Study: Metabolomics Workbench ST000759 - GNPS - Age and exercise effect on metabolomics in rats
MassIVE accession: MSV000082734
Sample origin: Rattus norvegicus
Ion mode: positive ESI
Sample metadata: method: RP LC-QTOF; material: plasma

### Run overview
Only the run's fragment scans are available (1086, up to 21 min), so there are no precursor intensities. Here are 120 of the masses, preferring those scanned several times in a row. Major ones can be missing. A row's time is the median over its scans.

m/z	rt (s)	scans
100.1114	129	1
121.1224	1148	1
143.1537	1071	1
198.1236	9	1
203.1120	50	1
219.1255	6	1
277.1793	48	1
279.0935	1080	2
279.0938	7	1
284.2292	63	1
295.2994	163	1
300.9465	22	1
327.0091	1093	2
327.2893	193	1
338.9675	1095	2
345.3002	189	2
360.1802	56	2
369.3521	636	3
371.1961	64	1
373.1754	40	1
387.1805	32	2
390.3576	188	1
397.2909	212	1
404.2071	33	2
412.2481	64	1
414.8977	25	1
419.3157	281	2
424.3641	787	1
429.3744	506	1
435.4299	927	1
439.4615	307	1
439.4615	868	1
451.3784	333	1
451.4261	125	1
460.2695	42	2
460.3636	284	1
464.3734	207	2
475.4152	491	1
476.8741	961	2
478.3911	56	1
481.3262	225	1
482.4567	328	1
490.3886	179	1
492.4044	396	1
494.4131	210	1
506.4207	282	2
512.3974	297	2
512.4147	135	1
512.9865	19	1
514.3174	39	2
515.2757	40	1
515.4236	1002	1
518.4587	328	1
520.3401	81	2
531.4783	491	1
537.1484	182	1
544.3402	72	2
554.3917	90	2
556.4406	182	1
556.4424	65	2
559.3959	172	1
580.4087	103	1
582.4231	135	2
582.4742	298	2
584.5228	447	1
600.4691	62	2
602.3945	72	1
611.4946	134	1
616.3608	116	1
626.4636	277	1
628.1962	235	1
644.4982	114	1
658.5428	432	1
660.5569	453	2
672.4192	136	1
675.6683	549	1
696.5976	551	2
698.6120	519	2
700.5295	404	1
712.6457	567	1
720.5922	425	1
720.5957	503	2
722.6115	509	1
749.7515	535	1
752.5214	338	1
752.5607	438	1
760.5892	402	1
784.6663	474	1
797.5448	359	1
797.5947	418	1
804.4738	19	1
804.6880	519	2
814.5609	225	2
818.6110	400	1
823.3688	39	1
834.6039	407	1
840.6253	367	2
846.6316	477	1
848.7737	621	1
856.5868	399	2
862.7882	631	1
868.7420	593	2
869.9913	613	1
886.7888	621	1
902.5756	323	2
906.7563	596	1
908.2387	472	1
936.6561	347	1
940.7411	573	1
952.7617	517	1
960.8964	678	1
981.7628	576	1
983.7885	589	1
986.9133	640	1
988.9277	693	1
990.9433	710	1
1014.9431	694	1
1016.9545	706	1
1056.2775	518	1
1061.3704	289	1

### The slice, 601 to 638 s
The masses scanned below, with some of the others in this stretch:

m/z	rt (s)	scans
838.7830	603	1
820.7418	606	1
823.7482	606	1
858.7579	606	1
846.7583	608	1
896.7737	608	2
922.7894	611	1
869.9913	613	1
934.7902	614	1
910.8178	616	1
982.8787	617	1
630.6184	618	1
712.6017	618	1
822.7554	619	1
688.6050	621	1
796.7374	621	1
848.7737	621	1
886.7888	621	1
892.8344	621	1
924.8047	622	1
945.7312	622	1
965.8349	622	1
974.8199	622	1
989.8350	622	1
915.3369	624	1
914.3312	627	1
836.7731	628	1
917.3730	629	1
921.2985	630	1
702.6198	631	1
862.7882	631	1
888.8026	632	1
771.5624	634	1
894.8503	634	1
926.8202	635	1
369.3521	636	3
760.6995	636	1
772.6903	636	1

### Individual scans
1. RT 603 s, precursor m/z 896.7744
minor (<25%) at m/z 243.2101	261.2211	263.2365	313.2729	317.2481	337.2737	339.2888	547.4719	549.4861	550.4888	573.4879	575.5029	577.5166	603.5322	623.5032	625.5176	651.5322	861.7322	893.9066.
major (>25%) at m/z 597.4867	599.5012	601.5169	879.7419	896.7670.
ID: triacylglycerol; TG 54:6; C57H98O6; [M+NH4]+.
Annotated peaks: 896.7670 C57H102NO6+ (precursor) | 879.7419 C57H99O6+ (NH3 lost) | 861.7322 C57H97O5+ (H2O + NH3 lost) | 625.5176 C41H69O4+ | 623.5032 C41H67O4+ | 603.5322 C39H71O4+ | 601.5169 C39H69O4+ | 599.5012 C39H67O4+ | 597.4867 C39H65O4+ | 577.5166 C37H69O4+ | 575.5029 C37H67O4+ | 573.4879 C37H65O4+ | 549.4861 C35H65O4+ | 339.2888 C21H39O3+ | 337.2737 C21H37O3+ | 263.2365 C18H31O+ | 261.2211 C18H29O+

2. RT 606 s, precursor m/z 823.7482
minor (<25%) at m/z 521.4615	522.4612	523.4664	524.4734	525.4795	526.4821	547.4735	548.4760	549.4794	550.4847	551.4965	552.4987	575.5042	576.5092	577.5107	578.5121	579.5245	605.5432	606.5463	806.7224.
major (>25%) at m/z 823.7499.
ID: Formula: undetermined. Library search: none. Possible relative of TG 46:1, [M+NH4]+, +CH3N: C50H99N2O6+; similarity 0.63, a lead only.

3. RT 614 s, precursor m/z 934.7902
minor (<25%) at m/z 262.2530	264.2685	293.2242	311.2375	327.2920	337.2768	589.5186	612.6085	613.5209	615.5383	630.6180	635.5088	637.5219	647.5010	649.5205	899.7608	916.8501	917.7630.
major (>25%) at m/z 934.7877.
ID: Ion formula probably C60H104NO6+.
Annotated peaks: 934.7877 C60H104NO6+ (precursor) | 917.7630 C60H101O6+ (NH3 lost) | 649.5205 C43H69O4+ | 647.5010 C43H67O4+ | 637.5219 C42H69O4+ | 635.5088 C42H67O4+ | 630.6180 C42H80NO2+ | 613.5209 C40H69O4+ | 612.6085 C42H78NO+ | 589.5186 C38H69O4+ | 311.2375 C22H31O+ | 264.2685 C18H34N+

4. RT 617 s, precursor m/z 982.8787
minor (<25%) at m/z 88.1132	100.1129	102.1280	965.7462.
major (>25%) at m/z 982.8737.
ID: Ion formula probably C63H116NO6+.

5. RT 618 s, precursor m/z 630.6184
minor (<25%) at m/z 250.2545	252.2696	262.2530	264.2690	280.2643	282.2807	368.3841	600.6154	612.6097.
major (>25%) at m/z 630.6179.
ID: Lipid: Cer 42:2;O2 (C42H81NO3, [M+H-H2O]+).
Annotated peaks: 630.6179 C42H80NO2+ (precursor) | 612.6097 C42H78NO+ (H2O lost) | 282.2807 C18H36NO+ | 280.2643 C18H34NO+ | 264.2690 C18H34N+ | 262.2530 C18H32N+ | 252.2696 C17H34N+ | 250.2545 C17H32N+

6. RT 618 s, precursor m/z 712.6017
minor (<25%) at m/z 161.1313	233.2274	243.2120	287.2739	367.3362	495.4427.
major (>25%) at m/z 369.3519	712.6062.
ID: Ion formula probably C49H78NO2+.
Annotated peaks: 712.6062 C49H78NO2+ (precursor) | 369.3519 C27H45+ | 367.3362 C27H43+

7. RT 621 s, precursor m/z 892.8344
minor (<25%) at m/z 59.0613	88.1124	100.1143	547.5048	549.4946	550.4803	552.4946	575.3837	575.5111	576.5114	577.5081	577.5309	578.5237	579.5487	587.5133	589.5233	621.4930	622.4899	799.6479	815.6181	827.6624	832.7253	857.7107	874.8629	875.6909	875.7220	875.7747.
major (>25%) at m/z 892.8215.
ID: Ion formula probably C56H110NO6+. Class: Glycerolipids.
Annotated peaks: 552.4946 C34H66NO4+ | 550.4803 C34H64NO4+ | 547.5048 C36H67O3+

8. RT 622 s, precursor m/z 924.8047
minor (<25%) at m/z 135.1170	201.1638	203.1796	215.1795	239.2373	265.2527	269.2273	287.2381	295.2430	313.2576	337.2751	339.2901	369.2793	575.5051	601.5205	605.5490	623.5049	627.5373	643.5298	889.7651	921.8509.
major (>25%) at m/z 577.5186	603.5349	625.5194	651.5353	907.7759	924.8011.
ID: triacylglycerol; TG 56:6; C59H102O6; [M+NH4]+.
Annotated peaks: 924.8011 C59H106NO6+ (precursor) | 907.7759 C59H103O6+ (NH3 lost) | 889.7651 C59H101O5+ (H2O + NH3 lost) | 651.5353 C43H71O4+ | 627.5373 C41H71O4+ | 625.5194 C41H69O4+ | 623.5049 C41H67O4+ | 603.5349 C39H71O4+ | 601.5205 C39H69O4+ | 577.5186 C37H69O4+ | 575.5051 C37H67O4+ | 369.2793 C25H37O2+ | 339.2901 C21H39O3+ | 295.2430 C22H31+ | 287.2381 C20H31O+ | 269.2273 C20H29+ | 265.2527 C18H33O+ | 203.1796 C15H23+

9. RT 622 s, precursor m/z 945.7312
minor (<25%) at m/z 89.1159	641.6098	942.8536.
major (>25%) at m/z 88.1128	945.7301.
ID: Elutes with scan 8, and together they fit one molecule, C59H102O6, as [M+NH4]+ there and [M+K]+ here. That would make the ion C59H102KO6+.

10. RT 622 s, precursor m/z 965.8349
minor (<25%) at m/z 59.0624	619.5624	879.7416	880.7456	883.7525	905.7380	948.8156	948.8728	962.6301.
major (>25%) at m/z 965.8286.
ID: Ion formula probably C61H109N2O6+. Another ion of the same compound would help confirm this.
Annotated peaks: 965.8286 C61H109N2O6+ (precursor) | 880.7456 C56H98NO6+ (C5H11N lost) | 879.7416 C57H99O6+ (C4H10N2 lost)

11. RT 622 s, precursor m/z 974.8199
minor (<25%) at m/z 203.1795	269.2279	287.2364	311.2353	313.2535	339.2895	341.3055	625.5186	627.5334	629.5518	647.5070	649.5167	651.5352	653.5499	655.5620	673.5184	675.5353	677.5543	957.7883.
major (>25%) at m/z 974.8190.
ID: Lipid: TG 60:9 (C63H104O6, [M+NH4]+).
Annotated peaks: 974.8190 C63H108NO6+ (precursor) | 957.7883 C63H105O6+ (NH3 lost) | 677.5543 C45H73O4+ | 675.5353 C45H71O4+ | 673.5184 C45H69O4+ | 655.5620 C43H75O4+ | 653.5499 C43H73O4+ | 651.5352 C43H71O4+ | 649.5167 C43H69O4+ | 647.5070 C43H67O4+ | 629.5518 C41H73O4+ | 627.5334 C41H71O4+ | 625.5186 C41H69O4+ | 341.3055 C21H41O3+ | 339.2895 C21H39O3+ | 313.2535 C22H33O+ | 311.2353 C22H31O+ | 287.2364 C20H31O+ | 269.2279 C20H29+ | 203.1795 C15H23+

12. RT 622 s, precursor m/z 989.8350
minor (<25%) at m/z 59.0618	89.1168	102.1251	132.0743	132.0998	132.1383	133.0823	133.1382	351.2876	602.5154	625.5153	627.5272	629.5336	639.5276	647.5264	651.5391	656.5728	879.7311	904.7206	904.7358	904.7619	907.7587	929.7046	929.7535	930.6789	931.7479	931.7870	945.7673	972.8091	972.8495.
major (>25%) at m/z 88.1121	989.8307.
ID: Ion formula probably C63H109N2O6+. Another ion of the same compound would help confirm this.
Annotated peaks: 989.8307 C63H109N2O6+ (precursor) | 972.8091 C63H106NO6+ (NH3 lost) | 945.7673 C60H101N2O6+ (C3H8 lost) | 931.7870 C60H103N2O5+ (C3H6O lost) | 931.7479 C59H99N2O6+ (C4H10 lost) | 929.7535 C61H101O6+ (C2H8N2 lost) | 904.7358 C58H98NO6+ (C5H11N lost) | 651.5391 C43H71O4+ | 602.5154 C38H68NO4+ | 132.1383 C7H18NO+ | 88.1121 C5H14N+

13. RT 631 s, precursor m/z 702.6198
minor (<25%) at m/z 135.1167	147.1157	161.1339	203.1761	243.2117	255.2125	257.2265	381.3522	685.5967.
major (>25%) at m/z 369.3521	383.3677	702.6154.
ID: [M+NH4]+ of C48H76O2; a weak lead is SE 28:1/20:5, CCC=CCC=CCC=CCC=CCC=CCCCC(=O)OC1CCC2(C)C(=CCC3C2CCC2(C)C(C(C)CCC(C)C(C)C)CCC32)C1 or something close to it. Class: Steroids and steroid derivatives.
Annotated peaks: 702.6154 C48H80NO2+ (precursor) | 383.3677 C28H47+ | 381.3522 C28H45+ | 369.3521 C27H45+

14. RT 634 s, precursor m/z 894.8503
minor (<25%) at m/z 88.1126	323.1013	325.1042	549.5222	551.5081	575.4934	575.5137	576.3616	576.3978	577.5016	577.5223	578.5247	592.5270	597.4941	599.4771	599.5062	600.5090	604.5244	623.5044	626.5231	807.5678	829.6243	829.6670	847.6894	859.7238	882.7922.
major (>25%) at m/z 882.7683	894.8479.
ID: Ion formula probably C56H112NO6+.

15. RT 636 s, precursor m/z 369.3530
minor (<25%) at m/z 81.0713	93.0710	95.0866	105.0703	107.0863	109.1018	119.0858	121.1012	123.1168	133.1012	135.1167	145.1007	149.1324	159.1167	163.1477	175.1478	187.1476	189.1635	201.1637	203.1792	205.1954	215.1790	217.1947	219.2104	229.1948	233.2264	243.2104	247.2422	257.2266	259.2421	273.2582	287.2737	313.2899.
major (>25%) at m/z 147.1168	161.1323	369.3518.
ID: Ion formula C27H45+; adduct and structure open. Class: Steroids and steroid derivatives.
Annotated peaks: 369.3518 C27H45+ (precursor) | 313.2899 C23H37+ (C4H8 lost) | 287.2737 C21H35+ (C6H10 lost) | 273.2582 C20H33+ (C7H12 lost) | 259.2421 C19H31+ | 257.2266 C19H29+ | 247.2422 C18H31+ | 243.2104 C18H27+ | 233.2264 C17H29+ | 229.1948 C17H25+ | 219.2104 C16H27+ | 217.1947 C16H25+ | 215.1790 C16H23+ | 205.1954 C15H25+ | 203.1792 C15H23+ | 201.1637 C15H21+ | 189.1635 C14H21+ | 187.1476 C14H19+ | 175.1478 C13H19+ | 163.1477 C12H19+ | 161.1323 C12H17+ | 159.1167 C12H15+ | 149.1324 C11H17+ | 147.1168 C11H15+ | 145.1007 C11H13+ | 135.1167 C10H15+ | 133.1012 C10H13+ | 123.1168 C9H15+ | 121.1012 C9H13+ | 119.0858 C9H11+ | 109.1018 C8H13+ | 107.0863 C8H11+ | 105.0703 C8H9+ | 95.0866 C7H11+ | 93.0710 C7H9+

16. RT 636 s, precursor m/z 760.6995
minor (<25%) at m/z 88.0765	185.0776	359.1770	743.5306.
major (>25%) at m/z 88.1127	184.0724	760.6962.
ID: Fragments with one fitting formula: 88.1127 C5H14N+, 88.0765 C4H10NO+. Formula: undetermined. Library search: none.

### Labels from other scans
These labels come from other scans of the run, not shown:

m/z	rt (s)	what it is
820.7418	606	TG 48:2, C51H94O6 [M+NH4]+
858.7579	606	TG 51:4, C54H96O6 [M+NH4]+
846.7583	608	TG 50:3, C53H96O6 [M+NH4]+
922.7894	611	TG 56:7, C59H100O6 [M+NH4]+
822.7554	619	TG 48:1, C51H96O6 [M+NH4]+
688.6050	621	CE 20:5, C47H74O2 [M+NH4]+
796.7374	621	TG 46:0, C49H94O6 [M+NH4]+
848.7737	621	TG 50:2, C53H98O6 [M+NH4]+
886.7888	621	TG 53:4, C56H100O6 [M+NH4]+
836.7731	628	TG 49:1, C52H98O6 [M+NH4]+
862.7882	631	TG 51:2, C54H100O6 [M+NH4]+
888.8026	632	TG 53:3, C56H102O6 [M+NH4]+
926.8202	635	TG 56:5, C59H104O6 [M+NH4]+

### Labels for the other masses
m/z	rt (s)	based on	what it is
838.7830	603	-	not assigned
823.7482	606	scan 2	not assigned
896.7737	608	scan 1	TG 54:6, C57H98O6 [M+NH4]+
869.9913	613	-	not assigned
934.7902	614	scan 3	tentatively C60H104NO6+
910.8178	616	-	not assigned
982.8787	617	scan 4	tentatively C63H116NO6+
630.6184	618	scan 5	Cer 42:2;O2, C42H81NO3 [M+H-H2O]+
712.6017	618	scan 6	tentatively C49H78NO2+
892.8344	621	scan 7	tentatively C56H110NO6+
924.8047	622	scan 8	TG 56:6, C59H102O6 [M+NH4]+
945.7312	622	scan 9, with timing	probably [M+K]+ of the molecule that gives 924.8047 (TG 56:6)
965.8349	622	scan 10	tentatively C61H109N2O6+
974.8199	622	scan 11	TG 60:9, C63H104O6 [M+NH4]+
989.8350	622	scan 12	tentatively C63H109N2O6+
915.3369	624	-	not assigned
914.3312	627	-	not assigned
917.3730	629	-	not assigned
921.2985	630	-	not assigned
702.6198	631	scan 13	tentatively SE 28:1/20:5 or an isomer, C48H76O2 [M+NH4]+
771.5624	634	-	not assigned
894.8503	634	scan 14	tentatively C56H112NO6+
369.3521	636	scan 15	C27H45+
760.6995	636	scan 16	not assigned
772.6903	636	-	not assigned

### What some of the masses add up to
- At 622 s, 2 masses probably come from one molecule, TG 56:6 (C59H102O6): 924.8047 [M+NH4]+ and 945.7312 [M+K]+.